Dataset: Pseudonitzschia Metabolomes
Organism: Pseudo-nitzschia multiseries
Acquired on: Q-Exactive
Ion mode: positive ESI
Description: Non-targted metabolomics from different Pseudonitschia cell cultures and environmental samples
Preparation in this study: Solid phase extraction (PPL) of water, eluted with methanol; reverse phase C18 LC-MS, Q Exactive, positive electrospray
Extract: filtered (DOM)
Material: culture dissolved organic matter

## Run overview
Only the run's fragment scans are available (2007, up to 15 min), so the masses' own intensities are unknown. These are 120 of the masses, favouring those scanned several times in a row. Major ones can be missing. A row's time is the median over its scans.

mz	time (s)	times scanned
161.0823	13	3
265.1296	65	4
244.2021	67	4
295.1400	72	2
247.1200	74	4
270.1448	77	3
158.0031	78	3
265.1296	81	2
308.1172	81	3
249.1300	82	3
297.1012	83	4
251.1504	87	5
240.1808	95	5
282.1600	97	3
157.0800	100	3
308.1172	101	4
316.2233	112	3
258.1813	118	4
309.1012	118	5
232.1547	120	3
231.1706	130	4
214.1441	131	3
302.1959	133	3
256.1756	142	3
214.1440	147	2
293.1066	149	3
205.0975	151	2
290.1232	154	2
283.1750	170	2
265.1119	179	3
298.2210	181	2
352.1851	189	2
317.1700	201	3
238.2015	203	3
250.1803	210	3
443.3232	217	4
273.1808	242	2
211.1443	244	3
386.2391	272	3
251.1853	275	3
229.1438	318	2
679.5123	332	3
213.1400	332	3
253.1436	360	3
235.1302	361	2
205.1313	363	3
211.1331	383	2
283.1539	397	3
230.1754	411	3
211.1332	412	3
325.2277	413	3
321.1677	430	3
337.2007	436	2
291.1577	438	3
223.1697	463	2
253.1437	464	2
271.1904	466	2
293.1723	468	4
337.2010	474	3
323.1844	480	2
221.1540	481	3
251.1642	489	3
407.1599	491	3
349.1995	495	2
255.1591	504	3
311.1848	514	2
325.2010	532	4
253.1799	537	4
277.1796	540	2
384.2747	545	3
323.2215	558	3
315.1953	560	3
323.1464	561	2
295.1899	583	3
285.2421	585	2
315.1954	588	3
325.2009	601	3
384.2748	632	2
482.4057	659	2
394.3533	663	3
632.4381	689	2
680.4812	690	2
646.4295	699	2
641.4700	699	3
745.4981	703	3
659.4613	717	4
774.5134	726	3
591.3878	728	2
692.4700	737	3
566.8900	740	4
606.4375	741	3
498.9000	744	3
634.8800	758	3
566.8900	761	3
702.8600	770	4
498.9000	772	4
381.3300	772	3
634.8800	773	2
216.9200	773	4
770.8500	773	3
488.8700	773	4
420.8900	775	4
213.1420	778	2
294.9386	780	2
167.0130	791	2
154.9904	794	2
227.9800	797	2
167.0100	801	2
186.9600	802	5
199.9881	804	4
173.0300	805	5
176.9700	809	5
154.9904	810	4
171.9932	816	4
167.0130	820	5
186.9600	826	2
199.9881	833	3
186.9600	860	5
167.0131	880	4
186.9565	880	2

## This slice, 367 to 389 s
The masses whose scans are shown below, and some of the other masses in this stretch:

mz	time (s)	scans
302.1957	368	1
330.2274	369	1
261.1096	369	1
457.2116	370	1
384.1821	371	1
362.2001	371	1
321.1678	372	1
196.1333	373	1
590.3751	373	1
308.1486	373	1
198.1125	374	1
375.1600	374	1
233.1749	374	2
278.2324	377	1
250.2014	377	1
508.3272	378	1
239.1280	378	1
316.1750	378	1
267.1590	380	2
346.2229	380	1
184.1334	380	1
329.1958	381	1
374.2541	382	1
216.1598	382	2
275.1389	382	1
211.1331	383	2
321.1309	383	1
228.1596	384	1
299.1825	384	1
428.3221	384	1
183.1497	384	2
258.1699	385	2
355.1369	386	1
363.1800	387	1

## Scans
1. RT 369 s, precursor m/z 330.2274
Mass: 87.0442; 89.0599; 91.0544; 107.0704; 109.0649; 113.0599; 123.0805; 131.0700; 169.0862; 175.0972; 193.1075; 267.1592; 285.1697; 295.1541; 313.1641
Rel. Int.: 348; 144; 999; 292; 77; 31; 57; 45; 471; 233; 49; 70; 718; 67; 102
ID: Ion formula C17H32NO5+; adduct and structure open. Confidence 0.96.
Fragment ions:
- 285.1697 C15H25O5+
- 267.1592 C15H23O4+
- 193.1075 C8H17O5+
- 175.0972 C8H15O4+
- 169.0862 C9H13O3+
- 131.0700 C6H11O3+
- 123.0805 C8H11O+
- 109.0649 C7H9O+
- 107.0704 C4H11O3+
- 91.0544 C7H7+
- 87.0442 C4H7O2+

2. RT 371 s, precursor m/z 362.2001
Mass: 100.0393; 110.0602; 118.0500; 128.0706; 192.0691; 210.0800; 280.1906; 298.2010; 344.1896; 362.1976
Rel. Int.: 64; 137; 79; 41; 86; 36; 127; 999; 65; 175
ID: Likely formula C17H31NO5S ([M+H]+, ion C17H32NO5S+). This ion alone may not settle the call. Confidence 0.81.
Fragment ions:
- 362.1976 precursor
- 344.1896 C17H30NO4S+
- 298.2010 C16H28NO4+
- 280.1906 C16H26NO3+
- 192.0691 C7H14NO3S+
- 128.0706 C6H10NO2+
- 118.0500 C4H8NO3+
- 110.0602 C6H8NO+
- 100.0393 C4H6NO2+

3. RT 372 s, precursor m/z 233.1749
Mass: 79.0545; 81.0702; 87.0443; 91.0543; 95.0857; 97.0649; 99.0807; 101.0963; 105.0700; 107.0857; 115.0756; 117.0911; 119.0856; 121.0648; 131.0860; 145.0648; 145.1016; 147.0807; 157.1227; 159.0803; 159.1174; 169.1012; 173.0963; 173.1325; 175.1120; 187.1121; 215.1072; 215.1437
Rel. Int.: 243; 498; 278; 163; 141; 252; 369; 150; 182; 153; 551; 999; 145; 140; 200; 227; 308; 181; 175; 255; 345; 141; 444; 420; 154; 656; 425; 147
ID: Ion formula C12H25O4+; adduct and structure open. Confidence 0.99.
Fragment ions:
- 157.1227 C9H17O2+
- 145.1016 C11H13+
- 131.0860 C10H11+
- 121.0648 C8H9O+
- 119.0856 C9H11+
- 117.0911 C6H13O2+
- 115.0756 C6H11O2+
- 107.0857 C8H11+
- 105.0700 C8H9+
- 101.0963 C6H13O+
- 99.0807 C6H11O+
- 97.0649 C6H9O+
- 95.0857 C7H11+
- 91.0543 C7H7+
- 87.0443 C4H7O2+
- 81.0702 C6H9+
- 79.0545 C6H7+

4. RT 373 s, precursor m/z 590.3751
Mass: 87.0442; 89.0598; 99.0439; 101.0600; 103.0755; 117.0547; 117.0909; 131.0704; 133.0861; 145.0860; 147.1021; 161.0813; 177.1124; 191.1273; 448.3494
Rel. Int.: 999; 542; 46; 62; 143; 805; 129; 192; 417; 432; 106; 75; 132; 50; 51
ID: Likely formula C26H52O13 ([M+NH4]+, ion C26H56NO13+). Confidence 0.99. Likely class: Carboxylic acids and derivatives.
Candidates for C26H52O13 [M+NH4]+, with the chance of each:
- COC(=O)COCCOCCOCCOCCOCCOCCOCCOCCOCCOCCOC(C)C: 0.08
- CCOCCOCCOCCOCCOCCOCCOCCOCCOCCOCCOCCC(=O)OC: 0.03
- something else: 0.89
Fragment ions:
- 191.1273 C9H19O4+
- 177.1124 C8H17O4+
- 161.0813 C7H13O4+
- 147.1021 C7H15O3+
- 145.0860 C7H13O3+
- 133.0861 C6H13O3+
- 131.0704 C6H11O3+
- 117.0909 C6H13O2+
- 117.0547 C5H9O3+
- 103.0755 C5H11O2+
- 101.0600 C5H9O2+
- 99.0439 C5H7O2+
- 89.0598 C4H9O2+
- 87.0442 C4H7O2+

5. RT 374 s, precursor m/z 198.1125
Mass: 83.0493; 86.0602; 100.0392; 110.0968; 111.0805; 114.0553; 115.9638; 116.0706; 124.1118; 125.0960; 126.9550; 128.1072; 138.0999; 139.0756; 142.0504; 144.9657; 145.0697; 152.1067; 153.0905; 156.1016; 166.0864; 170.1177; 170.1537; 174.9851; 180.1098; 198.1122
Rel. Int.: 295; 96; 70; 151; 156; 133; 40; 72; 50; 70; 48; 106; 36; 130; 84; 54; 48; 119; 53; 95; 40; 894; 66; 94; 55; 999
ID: Ion formula C10H16NO3+; adduct and structure open. Confidence 0.96.
Fragment ions:
- 198.1122 precursor
- 170.1177 C9H16NO2+
- 166.0864 C9H12NO2+
- 156.1016 C8H14NO2+
- 153.0905 C9H13O2+
- 152.1067 C9H14NO+
- 142.0504 C6H8NO3+
- 139.0756 C8H11O2+
- 128.1072 C7H14NO+
- 125.0960 C8H13O+
- 124.1118 C8H14N+
- 116.0706 C5H10NO2+
- 114.0553 C5H8NO2+
- 111.0805 C7H11O+
- 110.0968 C7H12N+
- 100.0392 C4H6NO2+
- 86.0602 C4H8NO+
- 83.0493 C5H7O+

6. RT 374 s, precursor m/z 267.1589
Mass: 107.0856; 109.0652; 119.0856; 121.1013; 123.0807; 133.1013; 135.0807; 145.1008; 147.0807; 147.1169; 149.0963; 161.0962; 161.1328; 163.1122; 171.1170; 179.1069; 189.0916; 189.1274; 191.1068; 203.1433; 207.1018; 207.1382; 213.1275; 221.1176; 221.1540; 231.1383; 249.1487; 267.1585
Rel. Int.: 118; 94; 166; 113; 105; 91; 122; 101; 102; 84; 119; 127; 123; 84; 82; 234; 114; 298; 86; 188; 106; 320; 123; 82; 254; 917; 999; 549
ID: Likely formula C15H22O4 ([M+H]+, ion C15H23O4+). Confidence 0.91. Likely class: Prenol lipids.
Fragment ions:
- 267.1585 precursor
- 249.1487 C15H21O3+
- 231.1383 C15H19O2+
- 221.1540 C14H21O2+
- 221.1176 C13H17O3+
- 213.1275 C15H17O+
- 207.1382 C13H19O2+
- 207.1018 C12H15O3+
- 203.1433 C14H19O+
- 191.1068 C12H15O2+
- 189.1274 C13H17O+
- 189.0916 C12H13O2+
- 179.1069 C11H15O2+
- 171.1170 C13H15+
- 163.1122 C11H15O+
- 161.1328 C12H17+
- 161.0962 C11H13O+
- 149.0963 C10H13O+
- 147.1169 C11H15+
- 147.0807 C10H11O+
- 145.1008 C11H13+
- 135.0807 C9H11O+
- 133.1013 C10H13+
- 123.0807 C8H11O+
- 121.1013 C9H13+
- 119.0856 C9H11+
- 109.0652 C7H9O+
- 107.0856 C8H11+

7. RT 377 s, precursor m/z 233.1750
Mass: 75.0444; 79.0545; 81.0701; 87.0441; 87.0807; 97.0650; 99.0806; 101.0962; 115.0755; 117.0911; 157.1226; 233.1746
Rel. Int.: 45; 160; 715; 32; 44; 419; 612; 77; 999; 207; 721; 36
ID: Ion formula C12H25O4+; adduct and structure open. Confidence 0.99.
Fragment ions:
- 233.1746 precursor
- 157.1226 C9H17O2+
- 117.0911 C6H13O2+
- 115.0755 C6H11O2+
- 101.0962 C6H13O+
- 99.0806 C6H11O+
- 97.0650 C6H9O+
- 87.0807 C5H11O+
- 81.0701 C6H9+
- 79.0545 C6H7+
- 75.0444 C3H7O2+

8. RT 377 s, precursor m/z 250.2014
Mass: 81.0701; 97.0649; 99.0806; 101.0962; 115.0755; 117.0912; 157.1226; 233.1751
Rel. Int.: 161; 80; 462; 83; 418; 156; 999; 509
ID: Likely formula C12H24O4 ([M+NH4]+, ion C12H28NO4+). Confidence 0.97.
Fragment ions:
- 233.1751 C12H25O4+
- 157.1226 C9H17O2+
- 117.0912 C6H13O2+
- 115.0755 C6H11O2+
- 101.0962 C6H13O+
- 99.0806 C6H11O+
- 97.0649 C6H9O+
- 81.0701 C6H9+

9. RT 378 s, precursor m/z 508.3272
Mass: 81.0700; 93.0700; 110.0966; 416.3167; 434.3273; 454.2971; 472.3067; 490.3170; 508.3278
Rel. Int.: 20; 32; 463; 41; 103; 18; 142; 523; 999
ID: Ion formula C28H46NO7+; adduct and structure open. Confidence 1.00.
Fragment ions:
- 508.3278 precursor
- 490.3170 C28H44NO6+
- 472.3067 C28H42NO5+
- 434.3273 C26H44NO4+
- 416.3167 C26H42NO3+
- 110.0966 C7H12N+
- 93.0700 C7H9+

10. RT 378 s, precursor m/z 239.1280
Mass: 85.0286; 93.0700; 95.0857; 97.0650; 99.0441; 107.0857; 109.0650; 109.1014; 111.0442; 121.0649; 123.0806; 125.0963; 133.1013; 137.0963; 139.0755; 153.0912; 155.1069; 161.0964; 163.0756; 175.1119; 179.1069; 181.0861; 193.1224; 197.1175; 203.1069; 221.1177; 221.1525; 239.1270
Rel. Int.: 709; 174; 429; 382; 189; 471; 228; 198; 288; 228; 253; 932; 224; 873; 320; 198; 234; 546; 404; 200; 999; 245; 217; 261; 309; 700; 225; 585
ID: Likely formula C13H18O4 ([M+H]+, ion C13H19O4+). Confidence 0.96.
Fragment ions:
- 239.1270 precursor
- 221.1177 C13H17O3+
- 203.1069 C13H15O2+
- 197.1175 C11H17O3+
- 193.1224 C12H17O2+
- 181.0861 C10H13O3+
- 179.1069 C11H15O2+
- 175.1119 C12H15O+
- 163.0756 C10H11O2+
- 161.0964 C11H13O+
- 155.1069 C9H15O2+
- 153.0912 C9H13O2+
- 139.0755 C8H11O2+
- 137.0963 C9H13O+
- 133.1013 C10H13+
- 125.0963 C8H13O+
- 123.0806 C8H11O+
- 121.0649 C8H9O+
- 111.0442 C6H7O2+
- 109.1014 C8H13+
- 109.0650 C7H9O+
- 107.0857 C8H11+
- 99.0441 C5H7O2+
- 97.0650 C6H9O+
- 95.0857 C7H11+
- 93.0700 C7H9+
- 85.0286 C4H5O2+

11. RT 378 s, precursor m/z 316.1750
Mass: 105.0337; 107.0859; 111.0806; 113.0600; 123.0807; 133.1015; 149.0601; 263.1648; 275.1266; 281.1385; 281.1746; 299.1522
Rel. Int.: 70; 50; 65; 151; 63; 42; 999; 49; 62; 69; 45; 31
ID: Ranked ion formulas (unconfirmed): C15H26NO6+, score 0.65. Under C15H26NO6+: assigned ions: 281.1385 C15H21O5+, 149.0601 C9H9O2+, 133.1015 C10H13+, 123.0807 C8H11O+, 113.0600 C6H9O2+, 111.0806 C7H11O+, 107.0859 C8H11+, 105.0337 C7H5O+.

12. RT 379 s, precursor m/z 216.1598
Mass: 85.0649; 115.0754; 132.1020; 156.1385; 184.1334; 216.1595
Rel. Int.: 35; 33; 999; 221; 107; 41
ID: Likely formula C11H21NO3 ([M+H]+, ion C11H22NO3+). Confidence 0.99.
Fragment ions:
- 216.1595 precursor
- 184.1334 C10H18NO2+
- 156.1385 C9H18NO+
- 132.1020 C6H14NO2+

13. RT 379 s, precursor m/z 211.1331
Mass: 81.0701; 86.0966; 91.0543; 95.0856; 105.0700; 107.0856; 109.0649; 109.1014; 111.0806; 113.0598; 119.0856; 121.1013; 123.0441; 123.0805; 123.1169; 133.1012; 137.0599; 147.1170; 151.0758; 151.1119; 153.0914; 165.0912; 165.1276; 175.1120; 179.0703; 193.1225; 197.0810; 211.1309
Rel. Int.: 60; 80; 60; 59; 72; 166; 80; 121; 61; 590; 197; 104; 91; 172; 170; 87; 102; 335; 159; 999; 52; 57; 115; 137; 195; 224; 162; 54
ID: Likely formula C12H18O3 ([M+H]+, ion C12H19O3+). Confidence 0.84.
Fragment ions:
- 211.1309 precursor
- 193.1225 C12H17O2+
- 175.1120 C12H15O+
- 165.1276 C11H17O+
- 165.0912 C10H13O2+
- 153.0914 C9H13O2+
- 151.1119 C10H15O+
- 151.0758 C9H11O2+
- 147.1170 C11H15+
- 137.0599 C8H9O2+
- 133.1012 C10H13+
- 123.1169 C9H15+
- 123.0805 C8H11O+
- 123.0441 C7H7O2+
- 121.1013 C9H13+
- 119.0856 C9H11+
- 113.0598 C6H9O2+
- 111.0806 C7H11O+
- 109.1014 C8H13+
- 109.0649 C7H9O+
- 107.0856 C8H11+
- 105.0700 C8H9+
- 95.0856 C7H11+
- 91.0543 C7H7+
- 81.0701 C6H9+

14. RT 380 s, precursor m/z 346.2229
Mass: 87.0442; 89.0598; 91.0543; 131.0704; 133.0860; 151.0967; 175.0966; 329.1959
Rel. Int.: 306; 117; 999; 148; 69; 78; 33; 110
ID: Ion formula C17H32NO6+; adduct and structure open. Confidence 0.95.
Fragment ions:
- 329.1959 C17H29O6+
- 151.0967 C6H15O4+
- 133.0860 C6H13O3+
- 131.0704 C6H11O3+
- 91.0543 C7H7+
- 89.0598 C4H9O2+
- 87.0442 C4H7O2+

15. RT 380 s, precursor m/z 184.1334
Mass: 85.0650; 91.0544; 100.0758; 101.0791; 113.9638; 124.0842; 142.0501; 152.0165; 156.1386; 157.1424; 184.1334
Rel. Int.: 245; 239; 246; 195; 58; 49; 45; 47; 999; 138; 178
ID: Ion formula C10H18NO2+; adduct and structure open. Confidence 1.00.
Fragment ions:
- 184.1334 precursor
- 156.1386 C9H18NO+
- 100.0758 C5H10NO+
- 91.0544 C7H7+
- 85.0650 C5H9O+

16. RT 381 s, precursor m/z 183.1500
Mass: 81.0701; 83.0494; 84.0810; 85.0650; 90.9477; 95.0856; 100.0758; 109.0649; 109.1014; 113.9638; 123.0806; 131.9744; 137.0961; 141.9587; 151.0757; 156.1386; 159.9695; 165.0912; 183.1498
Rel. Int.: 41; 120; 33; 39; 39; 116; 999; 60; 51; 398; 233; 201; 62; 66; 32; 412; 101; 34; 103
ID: Likely formula C10H18N2O ([M+H]+, ion C10H19N2O+). Confidence 0.80.
Fragment ions:
- 183.1498 precursor
- 156.1386 C9H18NO+
- 137.0961 C9H13O+
- 123.0806 C8H11O+
- 109.1014 C8H13+
- 109.0649 C7H9O+
- 100.0758 C5H10NO+
- 95.0856 C7H11+
- 83.0494 C5H7O+
- 81.0701 C6H9+

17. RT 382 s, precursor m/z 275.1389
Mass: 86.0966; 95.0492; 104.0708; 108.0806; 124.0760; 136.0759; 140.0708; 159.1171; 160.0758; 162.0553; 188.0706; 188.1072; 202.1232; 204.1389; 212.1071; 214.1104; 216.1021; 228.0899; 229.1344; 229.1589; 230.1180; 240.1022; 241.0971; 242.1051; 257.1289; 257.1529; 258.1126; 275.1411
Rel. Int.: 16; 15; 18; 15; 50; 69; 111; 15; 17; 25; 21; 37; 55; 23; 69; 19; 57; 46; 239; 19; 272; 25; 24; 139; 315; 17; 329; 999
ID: Likely formula C15H18N2O3 ([M+H]+, ion C15H19N2O3+). Confidence 0.83.
Fragment ions:
- 275.1411 precursor
- 258.1126 C15H16NO3+
- 257.1289 C15H17N2O2+
- 242.1051 C14H14N2O2+•
- 241.0971 C14H13N2O2+
- 240.1022 C15H14NO2+
- 230.1180 C14H16NO2+
- 229.1344 C14H17N2O+
- 228.0899 C13H12N2O2+•
- 216.1021 C13H14NO2+
- 212.1071 C14H14NO+
- 204.1389 C13H18NO+
- 202.1232 C13H16NO+
- 188.1072 C12H14NO+
- 188.0706 C11H10NO2+
- 162.0553 C9H8NO2+
- 160.0758 C10H10NO+
- 159.1171 C12H15+
- 140.0708 C7H10NO2+
- 136.0759 C8H10NO+
- 124.0760 C7H10NO+
- 108.0806 C7H10N+
- 104.0708 C4H10NO2+
- 95.0492 C6H7O+
- 86.0966 C5H12N+

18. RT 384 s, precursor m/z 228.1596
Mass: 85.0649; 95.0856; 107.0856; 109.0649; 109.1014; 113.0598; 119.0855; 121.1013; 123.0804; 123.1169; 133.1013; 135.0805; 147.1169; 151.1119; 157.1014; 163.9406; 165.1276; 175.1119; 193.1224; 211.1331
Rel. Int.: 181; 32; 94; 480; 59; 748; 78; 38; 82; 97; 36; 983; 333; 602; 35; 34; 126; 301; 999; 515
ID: Comes out with scan 13, and the two masses fit one molecule, C12H18O3, as [M+H]+ there and [M+NH4]+ here. The ion is then C12H22NO3+.
Fragment ions:
- 211.1331 C12H19O3+
- 193.1224 C12H17O2+
- 175.1119 C12H15O+
- 165.1276 C11H17O+
- 151.1119 C10H15O+
- 147.1169 C11H15+
- 135.0805 C9H11O+
- 123.1169 C9H15+
- 123.0804 C8H11O+
- 119.0855 C9H11+
- 113.0598 C6H9O2+
- 109.1014 C8H13+
- 109.0649 C7H9O+
- 107.0856 C8H11+
- 85.0649 C5H9O+

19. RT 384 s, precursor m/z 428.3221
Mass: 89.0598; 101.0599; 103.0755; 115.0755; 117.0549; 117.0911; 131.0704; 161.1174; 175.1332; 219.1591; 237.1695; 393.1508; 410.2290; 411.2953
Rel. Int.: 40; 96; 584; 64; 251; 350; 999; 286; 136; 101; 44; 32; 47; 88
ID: Likely formula C20H42O8 ([M+NH4]+, ion C20H46NO8+). Confidence 0.94. Likely class: Glycerolipids.
Fragment ions:
- 411.2953 C20H43O8+
- 237.1695 C11H25O5+
- 219.1591 C11H23O4+
- 175.1332 C9H19O3+
- 161.1174 C8H17O3+
- 131.0704 C6H11O3+
- 117.0911 C6H13O2+
- 117.0549 C5H9O3+
- 115.0755 C6H11O2+
- 103.0755 C5H11O2+
- 101.0599 C5H9O2+

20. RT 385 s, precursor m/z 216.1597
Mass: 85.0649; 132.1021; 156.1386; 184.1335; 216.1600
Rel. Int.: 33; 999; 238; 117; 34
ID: Likely formula C11H21NO3 ([M+H]+, ion C11H22NO3+). Confidence 0.99.
Fragment ions:
- 216.1600 precursor
- 184.1335 C10H18NO2+
- 156.1386 C9H18NO+
- 132.1021 C6H14NO2+

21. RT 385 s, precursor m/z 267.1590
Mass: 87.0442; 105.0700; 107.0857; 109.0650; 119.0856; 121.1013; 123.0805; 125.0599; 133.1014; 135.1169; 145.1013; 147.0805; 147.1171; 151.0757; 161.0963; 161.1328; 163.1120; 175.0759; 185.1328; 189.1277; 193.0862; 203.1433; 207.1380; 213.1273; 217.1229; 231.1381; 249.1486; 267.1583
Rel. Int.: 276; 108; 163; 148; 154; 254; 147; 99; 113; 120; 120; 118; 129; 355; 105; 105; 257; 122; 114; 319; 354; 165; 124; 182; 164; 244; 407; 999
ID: Ion formula C15H23O4+; adduct and structure open. Confidence 1.00.
Fragment ions:
- 267.1583 precursor
- 249.1486 C15H21O3+
- 231.1381 C15H19O2+
- 217.1229 C14H17O2+
- 213.1273 C15H17O+
- 207.1380 C13H19O2+
- 203.1433 C14H19O+
- 193.0862 C11H13O3+
- 189.1277 C13H17O+
- 185.1328 C14H17+
- 163.1120 C11H15O+
- 161.1328 C12H17+
- 161.0963 C11H13O+
- 151.0757 C9H11O2+
- 147.1171 C11H15+
- 147.0805 C10H11O+
- 145.1013 C11H13+
- 135.1169 C10H15+
- 133.1014 C10H13+
- 125.0599 C7H9O2+
- 123.0805 C8H11O+
- 121.1013 C9H13+
- 119.0856 C9H11+
- 109.0650 C7H9O+
- 107.0857 C8H11+
- 105.0700 C8H9+
- 87.0442 C4H7O2+

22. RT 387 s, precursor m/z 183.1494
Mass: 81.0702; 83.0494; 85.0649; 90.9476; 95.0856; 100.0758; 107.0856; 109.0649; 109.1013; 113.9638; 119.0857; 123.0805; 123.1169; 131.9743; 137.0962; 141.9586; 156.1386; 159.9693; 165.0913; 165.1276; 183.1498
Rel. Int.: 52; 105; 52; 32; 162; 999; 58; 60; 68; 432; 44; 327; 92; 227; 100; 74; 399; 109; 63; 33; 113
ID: Likely formula C10H18N2O ([M+H]+, ion C10H19N2O+). Confidence 0.80.
Fragment ions:
- 183.1498 precursor
- 156.1386 C9H18NO+
- 137.0962 C9H13O+
- 123.1169 C9H15+
- 123.0805 C8H11O+
- 119.0857 C9H11+
- 109.1013 C8H13+
- 109.0649 C7H9O+
- 107.0856 C8H11+
- 100.0758 C5H10NO+
- 95.0856 C7H11+
- 85.0649 C5H9O+
- 83.0494 C5H7O+
- 81.0702 C6H9+

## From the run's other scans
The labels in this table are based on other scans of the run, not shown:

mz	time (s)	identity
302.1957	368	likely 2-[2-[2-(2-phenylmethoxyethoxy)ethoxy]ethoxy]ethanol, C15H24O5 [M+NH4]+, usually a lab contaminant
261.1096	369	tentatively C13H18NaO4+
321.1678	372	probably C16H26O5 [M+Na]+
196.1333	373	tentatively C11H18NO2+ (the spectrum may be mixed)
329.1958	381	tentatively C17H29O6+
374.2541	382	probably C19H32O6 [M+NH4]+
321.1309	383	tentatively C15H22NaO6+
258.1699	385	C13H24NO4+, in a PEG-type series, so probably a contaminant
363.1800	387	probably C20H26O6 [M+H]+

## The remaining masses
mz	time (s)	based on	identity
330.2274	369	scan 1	C17H32NO5+
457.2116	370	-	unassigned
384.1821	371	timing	probably [M+Na]+ of the molecule that gives 362.2001 (C17H31NO5S)
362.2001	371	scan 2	probably C17H31NO5S [M+H]+
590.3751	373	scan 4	probably C26H52O13 [M+NH4]+
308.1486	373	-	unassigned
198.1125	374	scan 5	C10H16NO3+
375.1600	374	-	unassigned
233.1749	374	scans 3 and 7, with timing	probably [M+H]+ of the molecule that gives 250.2014 (C12H24O4)
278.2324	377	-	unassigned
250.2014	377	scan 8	probably C12H24O4 [M+NH4]+
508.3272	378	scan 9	C28H46NO7+
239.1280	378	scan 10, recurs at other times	probably C13H18O4 [M+H]+ (perhaps background, or a peak's tail)
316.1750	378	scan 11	unassigned
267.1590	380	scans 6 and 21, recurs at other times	probably C15H22O4 [M+H]+ (perhaps background, or a peak's tail)
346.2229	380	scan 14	C17H32NO6+, in a PEG-type series, so probably a contaminant
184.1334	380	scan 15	C10H18NO2+
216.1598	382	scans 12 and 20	probably C11H21NO3 [M+H]+
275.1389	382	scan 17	probably C15H18N2O3 [M+H]+
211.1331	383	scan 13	probably C12H18O3 [M+H]+
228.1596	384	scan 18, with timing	probably [M+NH4]+ of the molecule that gives 211.1331 (C12H18O3)
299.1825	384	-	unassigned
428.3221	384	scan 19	probably C20H42O8 [M+NH4]+
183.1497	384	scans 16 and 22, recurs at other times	probably C10H18N2O [M+H]+ (perhaps background, or a peak's tail)
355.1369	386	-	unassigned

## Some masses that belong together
- At 371 s, 2 masses probably come from one molecule, C17H31NO5S: 362.2001 [M+H]+ and 384.1821 [M+Na]+.
- At 377 s, 2 masses probably come from one molecule, C12H24O4: 250.2014 [M+NH4]+ and 233.1749 [M+H]+.
- At 383 s, 2 masses probably come from one molecule, C12H18O3: 211.1331 [M+H]+ and 228.1596 [M+NH4]+.